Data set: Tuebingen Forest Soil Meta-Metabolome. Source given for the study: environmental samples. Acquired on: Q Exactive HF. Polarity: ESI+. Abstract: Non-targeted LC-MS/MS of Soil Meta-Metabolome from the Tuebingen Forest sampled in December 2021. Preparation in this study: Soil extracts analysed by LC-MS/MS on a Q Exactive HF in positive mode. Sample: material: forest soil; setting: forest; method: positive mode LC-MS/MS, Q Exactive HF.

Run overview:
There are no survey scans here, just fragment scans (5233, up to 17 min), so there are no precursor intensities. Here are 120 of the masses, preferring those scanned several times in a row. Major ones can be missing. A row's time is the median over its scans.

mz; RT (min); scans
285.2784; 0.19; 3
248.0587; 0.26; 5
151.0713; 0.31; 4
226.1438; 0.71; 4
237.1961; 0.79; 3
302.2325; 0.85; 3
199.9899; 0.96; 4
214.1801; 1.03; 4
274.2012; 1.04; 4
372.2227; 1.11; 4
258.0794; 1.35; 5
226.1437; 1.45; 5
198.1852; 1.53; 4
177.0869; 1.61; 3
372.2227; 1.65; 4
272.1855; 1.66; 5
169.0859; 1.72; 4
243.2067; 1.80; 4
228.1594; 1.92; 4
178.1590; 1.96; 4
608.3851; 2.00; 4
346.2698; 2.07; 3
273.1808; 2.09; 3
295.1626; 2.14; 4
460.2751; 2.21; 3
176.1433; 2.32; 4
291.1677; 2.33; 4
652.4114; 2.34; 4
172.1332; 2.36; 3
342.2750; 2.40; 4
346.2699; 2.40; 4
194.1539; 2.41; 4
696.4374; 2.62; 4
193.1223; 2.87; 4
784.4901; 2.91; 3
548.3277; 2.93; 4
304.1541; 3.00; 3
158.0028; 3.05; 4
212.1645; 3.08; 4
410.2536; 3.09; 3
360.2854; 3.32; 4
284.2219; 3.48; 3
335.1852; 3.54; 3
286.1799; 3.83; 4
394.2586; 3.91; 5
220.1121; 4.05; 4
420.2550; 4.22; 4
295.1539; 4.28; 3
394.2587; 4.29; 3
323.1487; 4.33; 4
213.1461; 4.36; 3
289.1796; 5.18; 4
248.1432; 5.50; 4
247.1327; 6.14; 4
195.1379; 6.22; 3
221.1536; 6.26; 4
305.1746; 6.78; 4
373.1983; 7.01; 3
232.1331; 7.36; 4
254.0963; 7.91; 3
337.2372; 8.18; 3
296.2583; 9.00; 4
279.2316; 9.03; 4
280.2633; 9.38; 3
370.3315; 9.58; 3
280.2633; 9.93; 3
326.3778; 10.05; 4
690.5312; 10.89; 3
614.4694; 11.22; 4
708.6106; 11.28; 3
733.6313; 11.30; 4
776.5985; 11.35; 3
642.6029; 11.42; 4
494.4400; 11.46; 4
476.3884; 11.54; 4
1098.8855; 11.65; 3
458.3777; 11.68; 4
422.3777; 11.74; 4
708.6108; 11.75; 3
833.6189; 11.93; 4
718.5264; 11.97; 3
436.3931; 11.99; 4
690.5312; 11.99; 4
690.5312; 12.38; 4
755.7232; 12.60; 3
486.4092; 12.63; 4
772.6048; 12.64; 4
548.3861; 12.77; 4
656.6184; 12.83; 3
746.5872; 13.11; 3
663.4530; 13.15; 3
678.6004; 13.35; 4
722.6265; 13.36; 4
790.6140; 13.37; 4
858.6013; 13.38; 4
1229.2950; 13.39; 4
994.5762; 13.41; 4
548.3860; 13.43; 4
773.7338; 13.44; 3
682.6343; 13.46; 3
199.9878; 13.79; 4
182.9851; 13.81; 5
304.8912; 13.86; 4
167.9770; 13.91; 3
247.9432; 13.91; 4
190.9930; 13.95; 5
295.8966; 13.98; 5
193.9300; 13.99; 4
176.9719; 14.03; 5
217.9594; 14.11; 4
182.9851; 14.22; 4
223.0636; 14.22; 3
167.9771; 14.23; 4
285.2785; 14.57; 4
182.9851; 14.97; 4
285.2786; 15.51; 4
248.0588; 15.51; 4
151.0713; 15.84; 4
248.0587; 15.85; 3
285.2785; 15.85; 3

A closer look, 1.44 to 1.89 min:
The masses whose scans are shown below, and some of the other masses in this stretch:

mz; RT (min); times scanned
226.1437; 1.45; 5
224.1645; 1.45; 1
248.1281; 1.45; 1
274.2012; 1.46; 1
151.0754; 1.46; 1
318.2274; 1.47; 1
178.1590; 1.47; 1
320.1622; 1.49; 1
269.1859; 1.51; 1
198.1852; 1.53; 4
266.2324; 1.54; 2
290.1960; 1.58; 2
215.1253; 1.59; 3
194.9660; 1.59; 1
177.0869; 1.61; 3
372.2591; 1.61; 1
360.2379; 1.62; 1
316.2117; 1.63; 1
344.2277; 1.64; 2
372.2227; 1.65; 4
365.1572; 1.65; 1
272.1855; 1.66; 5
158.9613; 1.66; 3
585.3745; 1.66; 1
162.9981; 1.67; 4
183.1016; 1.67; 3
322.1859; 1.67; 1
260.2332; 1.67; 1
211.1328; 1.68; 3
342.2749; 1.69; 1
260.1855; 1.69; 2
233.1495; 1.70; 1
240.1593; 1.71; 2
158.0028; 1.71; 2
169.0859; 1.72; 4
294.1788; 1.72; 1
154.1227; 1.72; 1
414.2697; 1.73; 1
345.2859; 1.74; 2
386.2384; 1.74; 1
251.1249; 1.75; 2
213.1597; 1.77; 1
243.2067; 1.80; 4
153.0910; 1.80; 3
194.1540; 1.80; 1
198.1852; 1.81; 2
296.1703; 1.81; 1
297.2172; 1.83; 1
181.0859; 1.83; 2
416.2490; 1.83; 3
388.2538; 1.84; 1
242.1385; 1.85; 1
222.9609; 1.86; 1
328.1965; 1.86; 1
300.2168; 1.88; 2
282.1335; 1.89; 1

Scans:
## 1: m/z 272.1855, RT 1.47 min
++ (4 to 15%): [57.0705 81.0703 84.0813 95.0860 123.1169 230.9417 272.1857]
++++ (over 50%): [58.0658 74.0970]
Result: The ion is C14H26NO4+. Estimated probability 1.00.
Peak formulas, by exact mass: 272.1857: C14H26NO4+ precursor; 123.1169: C9H15+ (C5H11NO4 lost); 95.0860: C7H11+ (C7H15NO4 lost); 84.0813: C5H10N+ (C9H16O4 lost); 81.0703: C6H9+ (C8H17NO4 lost); 74.0970: C4H12N+ (C10H14O4 lost); 58.0658: C3H8N+; 57.0705: C4H9+

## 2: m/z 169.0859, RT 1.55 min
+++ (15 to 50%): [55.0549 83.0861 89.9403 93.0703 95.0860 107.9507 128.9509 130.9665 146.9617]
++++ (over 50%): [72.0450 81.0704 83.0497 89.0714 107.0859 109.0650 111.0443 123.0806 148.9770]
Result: Likely formula C9H12O3 ([M+H]+, ion C9H13O3+). Estimated probability 0.86.
Peak formulas, by exact mass: 123.0806: C8H11O+ (CH2O2 lost); 111.0443: C6H7O2+ (C3H6O lost); 109.0650: C7H9O+ (C2H4O2 lost); 107.0859: C8H11+ (CH2O3 lost); 95.0860: C7H11+ (C2H2O3 lost); 93.0703: C7H9+ (C2H4O3 lost); 83.0861: C6H11+ (C3H2O3 lost); 83.0497: C5H7O+ (C4H6O2 lost); 81.0704: C6H9+ (C3H4O3 lost); 55.0549: C4H7+ (C5H6O3 lost)

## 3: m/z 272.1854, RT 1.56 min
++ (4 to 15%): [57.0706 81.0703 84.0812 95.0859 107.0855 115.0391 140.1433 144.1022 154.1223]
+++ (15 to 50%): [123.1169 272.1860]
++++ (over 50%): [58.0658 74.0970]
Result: The ion is C14H26NO4+. Estimated probability 1.00.
Peak formulas, by exact mass: 272.1860: C14H26NO4+ precursor; 154.1223: C9H16NO+ (C5H10O3 lost); 144.1022: C7H14NO2+ (C7H12O2 lost); 140.1433: C9H18N+ (C5H8O4 lost); 123.1169: C9H15+ (C5H11NO4 lost); 115.0391: C5H7O3+ (C9H19NO lost); 107.0855: C8H11+ (C6H15NO4 lost); 95.0859: C7H11+ (C7H15NO4 lost); 84.0812: C5H10N+ (C9H16O4 lost); 81.0703: C6H9+ (C8H17NO4 lost); 74.0970: C4H12N+ (C10H14O4 lost); 58.0658: C3H8N+; 57.0706: C4H9+

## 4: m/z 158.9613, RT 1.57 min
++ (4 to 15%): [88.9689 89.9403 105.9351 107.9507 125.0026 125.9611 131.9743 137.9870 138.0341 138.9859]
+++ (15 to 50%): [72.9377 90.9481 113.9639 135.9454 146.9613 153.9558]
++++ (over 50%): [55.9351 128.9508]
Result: Likely salt cluster ion. Estimated probability 0.80.

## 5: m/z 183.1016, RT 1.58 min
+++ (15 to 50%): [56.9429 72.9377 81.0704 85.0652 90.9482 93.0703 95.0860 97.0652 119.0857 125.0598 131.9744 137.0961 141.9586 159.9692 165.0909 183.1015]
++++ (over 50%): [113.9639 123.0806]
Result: Likely formula C10H14O3 ([M+H]+, ion C10H15O3+). Estimated probability 0.76.
Peak formulas, by exact mass: 183.1015: C10H15O3+ precursor; 165.0909: C10H13O2+ (H2O lost); 137.0961: C9H13O+ (CH2O2 lost); 125.0598: C7H9O2+ (C3H6O lost); 123.0806: C8H11O+ (C2H4O2 lost); 119.0857: C9H11+ (CH2O2 + H2O lost); 97.0652: C6H9O+ (C4H6O2 lost); 95.0860: C7H11+ (C3H4O3 lost); 93.0703: C7H9+ (C3H6O3 lost); 85.0652: C5H9O+ (C5H6O2 lost); 81.0704: C6H9+ (C4H6O3 lost)

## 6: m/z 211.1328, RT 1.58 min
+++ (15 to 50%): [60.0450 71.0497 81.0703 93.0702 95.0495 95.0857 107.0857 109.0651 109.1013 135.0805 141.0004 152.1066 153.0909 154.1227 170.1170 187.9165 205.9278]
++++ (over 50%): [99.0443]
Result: The ion is C12H19O3+. Estimated probability 1.00.
Peak formulas, by exact mass: 153.0909: C9H13O2+ (C3H6O lost); 135.0805: C9H11O+ (C3H8O2 lost); 109.1013: C8H13+ (C4H6O3 lost); 109.0651: C7H9O+ (C5H10O2 lost); 107.0857: C8H11+ (C4H8O3 lost); 99.0443: C5H7O2+ (C7H12O lost); 95.0857: C7H11+ (C5H8O3 lost); 95.0495: C6H7O+ (C6H12O2 lost); 93.0702: C7H9+ (C5H10O3 lost); 81.0703: C6H9+ (C6H10O3 lost); 71.0497: C4H7O+ (C8H12O2 lost)

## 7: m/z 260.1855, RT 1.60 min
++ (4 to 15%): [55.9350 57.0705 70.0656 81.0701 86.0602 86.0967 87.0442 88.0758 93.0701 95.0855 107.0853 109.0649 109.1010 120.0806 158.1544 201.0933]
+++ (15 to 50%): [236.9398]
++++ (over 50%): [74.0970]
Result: The ion is C13H26NO4+. Estimated probability 0.99.
Peak formulas, by exact mass: 158.1544: C9H20NO+ (C4H6O3 lost); 109.1010: C8H13+ (C5H13NO4 lost); 109.0649: C7H9O+; 107.0853: C8H11+; 95.0855: C7H11+ (C6H15NO4 lost); 93.0701: C7H9+; 87.0442: C4H7O2+ (C9H19NO2 lost); 81.0701: C6H9+ (C7H17NO4 lost); 57.0705: C4H9+

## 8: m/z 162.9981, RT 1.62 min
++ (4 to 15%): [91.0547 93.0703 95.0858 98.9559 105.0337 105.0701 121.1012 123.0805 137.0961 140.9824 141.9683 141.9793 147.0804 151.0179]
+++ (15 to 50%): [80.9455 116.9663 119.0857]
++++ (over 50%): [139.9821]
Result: Likely inorganic or metal-containing ion. A better scan would help confirm this. Estimated probability 0.78.

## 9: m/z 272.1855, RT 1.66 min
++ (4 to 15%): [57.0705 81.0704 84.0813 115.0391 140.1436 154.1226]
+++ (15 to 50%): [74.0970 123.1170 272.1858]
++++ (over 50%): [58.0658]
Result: Likely formula C14H25NO4 ([M+H]+, ion C14H26NO4+). Estimated probability 0.98.
Possible structures for C14H25NO4 [M+H]+ (probability): CC1(C)CC(OC(=O)CCCC(=O)O)CC(C)(C)N1, p=0.11; COC(=O)CCC(=O)OC1CC(C)(C)NC(C)(C)C1, p=0.09; something else, p=0.80
Peak formulas, by exact mass: 272.1858: C14H26NO4+ precursor; 154.1226: C9H16NO+ (C5H10O3 lost); 140.1436: C9H18N+ (C5H8O4 lost); 123.1170: C9H15+ (C5H11NO4 lost); 115.0391: C5H7O3+ (C9H19NO lost); 84.0813: C5H10N+ (C9H16O4 lost); 81.0704: C6H9+ (C8H17NO4 lost); 74.0970: C4H12N+ (C10H14O4 lost); 58.0658: C3H8N+; 57.0705: C4H9+

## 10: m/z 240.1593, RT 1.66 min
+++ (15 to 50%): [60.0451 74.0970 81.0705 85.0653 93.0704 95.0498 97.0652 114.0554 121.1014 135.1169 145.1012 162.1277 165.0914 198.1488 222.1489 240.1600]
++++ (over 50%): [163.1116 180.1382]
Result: The ion is C13H22NO3+. Estimated probability 0.99.
Peak formulas, by exact mass: 240.1600: C13H22NO3+ precursor; 222.1489: C13H20NO2+ (H2O lost); 198.1488: C11H20NO2+ (C2H2O lost); 180.1382: C11H18NO+ (C2H4O2 lost); 165.0914: C10H13O2+ (C3H9NO lost); 163.1116: C11H15O+ (C2H7NO2 lost); 162.1277: C11H16N+ (C2H6O3 lost); 135.1169: C10H15+ (C3H7NO3 lost); 114.0554: C5H8NO2+ (C8H14O lost); 97.0652: C6H9O+ (C7H13NO2 lost); 95.0498: C6H7O+ (C7H15NO2 lost); 93.0704: C7H9+ (C6H13NO3 lost); 85.0653: C5H9O+ (C8H13NO2 lost); 81.0705: C6H9+ (C7H13NO3 lost); 74.0970: C4H12N+ (C9H10O3 lost); 60.0451: C2H6NO+ (C11H16O2 lost)

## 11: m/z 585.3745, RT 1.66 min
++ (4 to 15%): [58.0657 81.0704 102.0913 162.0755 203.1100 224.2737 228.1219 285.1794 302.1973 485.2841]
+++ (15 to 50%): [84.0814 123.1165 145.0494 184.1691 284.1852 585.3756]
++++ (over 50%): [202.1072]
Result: Small ions: 123.1165 C9H15+, 102.0913 C5H12NO+, 84.0814 C5H10N+. Commonly read as 84.0814 (lysine or pipecolate immonium), though other structures fit.

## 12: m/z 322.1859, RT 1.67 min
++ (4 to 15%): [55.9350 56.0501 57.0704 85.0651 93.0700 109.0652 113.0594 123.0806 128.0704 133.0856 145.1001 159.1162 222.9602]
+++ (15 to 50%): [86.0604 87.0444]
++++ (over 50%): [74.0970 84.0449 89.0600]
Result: The ion is C14H28NO7+. Estimated probability 0.95.
Peak formulas, by exact mass: 128.0704: C6H10NO2+ (C8H18O5 lost); 123.0806: C8H11O+; 113.0594: C6H9O2+; 109.0652: C7H9O+; 93.0700: C7H9+; 89.0600: C4H9O2+; 87.0444: C4H7O2+; 86.0604: C4H8NO+; 85.0651: C5H9O+; 84.0449: C4H6NO+; 74.0970: C4H12N+; 57.0704: C4H9+; 56.0501: C3H6N+

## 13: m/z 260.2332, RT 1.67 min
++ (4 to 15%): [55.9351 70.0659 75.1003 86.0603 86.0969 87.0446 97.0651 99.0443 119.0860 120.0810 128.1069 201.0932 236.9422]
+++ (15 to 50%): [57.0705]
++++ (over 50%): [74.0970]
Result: Ranked ion formulas (unconfirmed): C13H30N3O2+ 0.23. Small ions: 128.1069 C7H14NO+, 87.0446 C4H7O2+, 86.0969 C5H12N+, 74.0970 C4H12N+.

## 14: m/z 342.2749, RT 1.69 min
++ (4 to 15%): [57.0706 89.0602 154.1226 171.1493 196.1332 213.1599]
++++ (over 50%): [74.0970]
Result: Ranked ion formulas (unconfirmed): C18H36N3O3+ 0.57. If right, neutral C18H35N3O3, [M+H]+. If C18H36N3O3+: assigned ions: 213.1599 C11H21N2O2+, 196.1332 C11H18NO2+, 171.1493 C9H19N2O+, 154.1226 C9H16NO+, 74.0970 C4H12N+, 57.0706 C4H9+.

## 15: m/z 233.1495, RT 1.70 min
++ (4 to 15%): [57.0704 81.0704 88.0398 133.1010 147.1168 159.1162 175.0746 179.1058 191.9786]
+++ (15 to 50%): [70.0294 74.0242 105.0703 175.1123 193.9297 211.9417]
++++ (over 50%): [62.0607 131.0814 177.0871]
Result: Likely formula C10H20N2O4 ([M+H]+, ion C10H21N2O4+). Estimated probability 0.93.
Possible structures for C10H20N2O4 [M+H]+ (probability): CON(C)C(=O)C(C)NC(=O)OC(C)(C)C, p=0.20; something else, p=0.80
Peak formulas, by exact mass: 177.0871: C6H13N2O4+ (C4H8 lost); 105.0703: C8H9+; 88.0398: C3H6NO2+ (C7H15NO2 lost); 81.0704: C6H9+ (C4H12N2O4 lost); 74.0242: C2H4NO2+ (C8H17NO2 lost); 70.0294: C3H4NO+ (C7H17NO3 lost); 62.0607: C2H8NO+ (C8H13NO3 lost); 57.0704: C4H9+ (C6H12N2O4 lost)

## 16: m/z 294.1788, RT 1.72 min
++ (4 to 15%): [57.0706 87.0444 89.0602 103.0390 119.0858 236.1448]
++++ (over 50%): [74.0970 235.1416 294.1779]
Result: Small ions: 89.0602 C4H9O2+, 74.0970 C4H12N+.

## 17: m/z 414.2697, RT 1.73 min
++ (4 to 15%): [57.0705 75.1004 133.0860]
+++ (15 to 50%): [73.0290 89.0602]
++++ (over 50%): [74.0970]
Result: Ranked ion formulas (unconfirmed): C18H40NO9+ 0.66. If C18H40NO9+: assigned ions: 89.0602 C4H9O2+, 73.0290 C3H5O2+, 57.0705 C4H9+.

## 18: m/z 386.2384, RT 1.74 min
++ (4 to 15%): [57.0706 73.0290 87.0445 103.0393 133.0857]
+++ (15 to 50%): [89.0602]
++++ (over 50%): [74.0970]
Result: Ion formula probably C16H36NO9+. Estimated probability 0.84.
Peak formulas, by exact mass: 103.0393: C4H7O3+; 89.0602: C4H9O2+; 87.0445: C4H7O2+; 73.0290: C3H5O2+; 57.0706: C4H9+

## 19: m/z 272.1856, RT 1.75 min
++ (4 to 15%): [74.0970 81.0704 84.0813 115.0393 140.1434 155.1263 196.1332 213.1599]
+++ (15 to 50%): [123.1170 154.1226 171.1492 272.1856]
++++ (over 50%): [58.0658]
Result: Likely formula C14H25NO4 ([M+H]+, ion C14H26NO4+). Estimated probability 0.99.
Possible structures for C14H25NO4 [M+H]+ (probability): CC1(C)CC(OC(=O)CCCC(=O)O)CC(C)(C)N1, p=0.11; COC(=O)CCC(=O)OC1CC(C)(C)NC(C)(C)C1, p=0.09; something else, p=0.80
Peak formulas, by exact mass: 272.1856: C14H26NO4+ precursor; 196.1332: C11H18NO2+ (C3H8O2 lost); 154.1226: C9H16NO+ (C5H10O3 lost); 140.1434: C9H18N+ (C5H8O4 lost); 123.1170: C9H15+ (C5H11NO4 lost); 115.0393: C5H7O3+ (C9H19NO lost); 84.0813: C5H10N+ (C9H16O4 lost); 81.0704: C6H9+ (C8H17NO4 lost); 74.0970: C4H12N+ (C10H14O4 lost); 58.0658: C3H8N+

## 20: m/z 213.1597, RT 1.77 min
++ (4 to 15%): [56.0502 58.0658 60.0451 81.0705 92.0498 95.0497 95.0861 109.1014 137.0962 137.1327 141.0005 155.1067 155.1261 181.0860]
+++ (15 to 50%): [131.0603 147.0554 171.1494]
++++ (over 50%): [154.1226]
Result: Ion formula probably C11H21N2O2+. Estimated probability 0.84.
Peak formulas, by exact mass: 171.1494: C9H19N2O+ (C2H2O lost); 155.1067: C9H15O2+ (C2H6N2 lost); 154.1226: C9H16NO+ (C2H5NO lost); 137.1327: C10H17+ (CH4N2O2 lost); 137.0962: C9H13O+ (C2H8N2O lost); 109.1014: C8H13+ (C3H8N2O2 lost); 95.0861: C7H11+ (C4H10N2O2 lost); 95.0497: C6H7O+ (C5H14N2O lost); 92.0498: C6H6N+; 81.0705: C6H9+ (C5H12N2O2 lost); 60.0451: C2H6NO+ (C9H15NO lost); 58.0658: C3H8N+ (C8H13NO2 lost); 56.0502: C3H6N+ (C8H15NO2 lost)

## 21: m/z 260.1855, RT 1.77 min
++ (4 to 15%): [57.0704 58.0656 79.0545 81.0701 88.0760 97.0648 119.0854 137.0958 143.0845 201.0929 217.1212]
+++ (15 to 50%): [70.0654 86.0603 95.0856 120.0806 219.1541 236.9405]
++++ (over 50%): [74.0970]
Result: Ion formula probably C13H26NO4+. Estimated probability 0.84.
Peak formulas, by exact mass: 137.0958: C9H13O+; 120.0806: C8H10N+; 119.0854: C9H11+; 97.0648: C6H9O+ (C7H17NO3 lost); 95.0856: C7H11+ (C6H15NO4 lost); 88.0760: C4H10NO+ (C9H16O3 lost); 86.0603: C4H8NO+ (C9H18O3 lost); 81.0701: C6H9+ (C7H17NO4 lost); 79.0545: C6H7+; 74.0970: C4H12N+ (C9H14O4 lost); 70.0654: C4H8N+ (C9H18O4 lost); 58.0656: C3H8N+; 57.0704: C4H9+

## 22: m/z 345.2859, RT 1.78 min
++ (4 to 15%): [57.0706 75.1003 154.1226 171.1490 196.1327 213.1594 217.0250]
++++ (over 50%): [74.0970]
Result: Ranked ion formulas (unconfirmed): C17H37N4O3+ 0.51. If right, neutral C17H36N4O3, [M+H]+. If C17H37N4O3+: fragment formulas: 213.1594 C11H21N2O2+, 171.1490 C9H19N2O+, 154.1226 C9H16NO+, 74.0970 C4H12N+, 57.0706 C4H9+.

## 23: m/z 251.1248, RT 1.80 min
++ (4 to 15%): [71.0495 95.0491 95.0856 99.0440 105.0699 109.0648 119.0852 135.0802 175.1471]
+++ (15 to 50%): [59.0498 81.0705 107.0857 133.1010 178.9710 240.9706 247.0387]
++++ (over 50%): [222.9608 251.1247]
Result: Small ions: 109.0648 C7H9O+, 107.0857 C8H11+, 99.0440 C5H7O2+, 95.0856 C7H11+, 95.0491 C6H7O+, 71.0495 C4H7O+.

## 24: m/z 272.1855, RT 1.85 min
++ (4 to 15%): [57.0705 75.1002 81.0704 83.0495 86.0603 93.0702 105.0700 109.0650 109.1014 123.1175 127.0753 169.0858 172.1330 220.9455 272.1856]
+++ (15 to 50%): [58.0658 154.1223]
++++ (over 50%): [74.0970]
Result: The ion is C14H26NO4+. Estimated probability 0.99.
Peak formulas, by exact mass: 272.1856: C14H26NO4+ precursor; 172.1330: C9H18NO2+ (C5H8O2 lost); 169.0858: C9H13O3+ (C5H13NO lost); 154.1223: C9H16NO+ (C5H10O3 lost); 127.0753: C7H11O2+ (C7H15NO2 lost); 123.1175: C9H15+ (C5H11NO4 lost); 109.1014: C8H13+ (C6H13NO4 lost); 109.0650: C7H9O+ (C7H17NO3 lost); 105.0700: C8H9+; 93.0702: C7H9+ (C7H17NO4 lost); 83.0495: C5H7O+ (C9H19NO3 lost); 81.0704: C6H9+ (C8H17NO4 lost); 57.0705: C4H9+

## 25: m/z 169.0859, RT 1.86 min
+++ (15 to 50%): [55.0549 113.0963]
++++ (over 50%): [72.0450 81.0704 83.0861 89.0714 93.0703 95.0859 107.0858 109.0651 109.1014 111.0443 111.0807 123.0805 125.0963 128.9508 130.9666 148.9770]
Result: Likely formula C9H12O3 ([M+H]+, ion C9H13O3+). Estimated probability 0.79.
Possible structures for C9H12O3 [M+H]+ (probability): methylhexahydrophthalic anhydride, CC12CCCCC1C(=O)OC2=O, p=0.14; 5-methyl-3a,4,5,6,7,7a-hexahydro-2-benzofuran-1,3-dione, CC1CCC2C(=O)OC(=O)C2C1, p=0.04; Salinilactone E, CC(C)C(=O)C12CC1COC2=O, p=0.03; something else, p=0.79
Peak formulas, by exact mass: 125.0963: C8H13O+ (CO2 lost); 123.0805: C8H11O+ (CH2O2 lost); 113.0963: C7H13O+ (C2O2 lost); 111.0807: C7H11O+ (C2H2O2 lost); 111.0443: C6H7O2+ (C3H6O lost); 109.0651: C7H9O+ (C2H4O2 lost); 107.0858: C8H11+ (CH2O3 lost); 95.0859: C7H11+ (C2H2O3 lost); 93.0703: C7H9+ (C2H4O3 lost); 83.0861: C6H11+ (C3H2O3 lost); 81.0704: C6H9+ (C3H4O3 lost); 55.0549: C4H7+ (C5H6O3 lost)

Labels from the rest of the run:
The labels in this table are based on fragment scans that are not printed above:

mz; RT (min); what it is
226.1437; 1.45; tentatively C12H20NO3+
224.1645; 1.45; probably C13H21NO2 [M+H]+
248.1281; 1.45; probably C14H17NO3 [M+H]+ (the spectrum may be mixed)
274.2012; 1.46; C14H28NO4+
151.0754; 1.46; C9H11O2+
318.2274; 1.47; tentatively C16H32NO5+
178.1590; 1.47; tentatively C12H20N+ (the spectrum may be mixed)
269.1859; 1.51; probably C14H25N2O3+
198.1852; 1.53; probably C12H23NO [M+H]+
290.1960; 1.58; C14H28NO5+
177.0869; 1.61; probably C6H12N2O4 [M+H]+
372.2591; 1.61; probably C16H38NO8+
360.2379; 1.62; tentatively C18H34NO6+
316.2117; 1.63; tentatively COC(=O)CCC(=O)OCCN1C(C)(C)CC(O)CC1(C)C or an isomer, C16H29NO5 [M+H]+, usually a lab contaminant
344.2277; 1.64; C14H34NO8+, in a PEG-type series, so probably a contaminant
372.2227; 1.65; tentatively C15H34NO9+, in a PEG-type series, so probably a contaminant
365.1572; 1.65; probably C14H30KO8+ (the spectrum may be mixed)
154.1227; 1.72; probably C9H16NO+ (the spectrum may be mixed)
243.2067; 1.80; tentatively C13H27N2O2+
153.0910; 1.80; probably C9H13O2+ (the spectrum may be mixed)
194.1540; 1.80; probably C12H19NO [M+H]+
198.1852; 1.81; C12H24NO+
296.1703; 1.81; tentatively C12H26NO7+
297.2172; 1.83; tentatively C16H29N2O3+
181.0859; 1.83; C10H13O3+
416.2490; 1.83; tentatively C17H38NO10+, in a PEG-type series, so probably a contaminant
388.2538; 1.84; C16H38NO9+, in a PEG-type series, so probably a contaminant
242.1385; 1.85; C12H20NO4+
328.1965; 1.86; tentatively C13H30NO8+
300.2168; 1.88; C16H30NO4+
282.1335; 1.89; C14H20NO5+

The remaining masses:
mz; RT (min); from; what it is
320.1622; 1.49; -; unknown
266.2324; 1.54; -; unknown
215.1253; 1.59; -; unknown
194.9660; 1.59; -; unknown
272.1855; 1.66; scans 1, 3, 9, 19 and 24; probably C14H25NO4 [M+H]+
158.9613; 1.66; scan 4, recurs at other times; probably a salt cluster ion (perhaps background, or a peak's tail)
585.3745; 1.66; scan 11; unknown
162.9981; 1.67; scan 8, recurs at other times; probably an inorganic or metal-containing ion (perhaps background, or a peak's tail)
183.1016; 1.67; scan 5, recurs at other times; probably C10H14O3 [M+H]+ (perhaps background, or a peak's tail)
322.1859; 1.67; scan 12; C14H28NO7+
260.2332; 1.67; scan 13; unknown
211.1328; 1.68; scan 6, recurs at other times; C12H19O3+ (perhaps background, or a peak's tail)
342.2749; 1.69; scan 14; unknown
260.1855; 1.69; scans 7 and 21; C13H26NO4+
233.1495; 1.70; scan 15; probably C10H20N2O4 [M+H]+
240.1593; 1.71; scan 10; C13H22NO3+
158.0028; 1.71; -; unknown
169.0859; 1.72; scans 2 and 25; probably C9H12O3 [M+H]+
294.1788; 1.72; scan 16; unknown
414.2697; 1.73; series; probably a PEG-type polymer or detergent, one of a series 44.026 Da apart in neutral mass
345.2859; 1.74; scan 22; unknown
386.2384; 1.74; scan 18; tentatively C16H36NO9+
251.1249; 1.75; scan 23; unknown
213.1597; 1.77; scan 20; tentatively C11H21N2O2+
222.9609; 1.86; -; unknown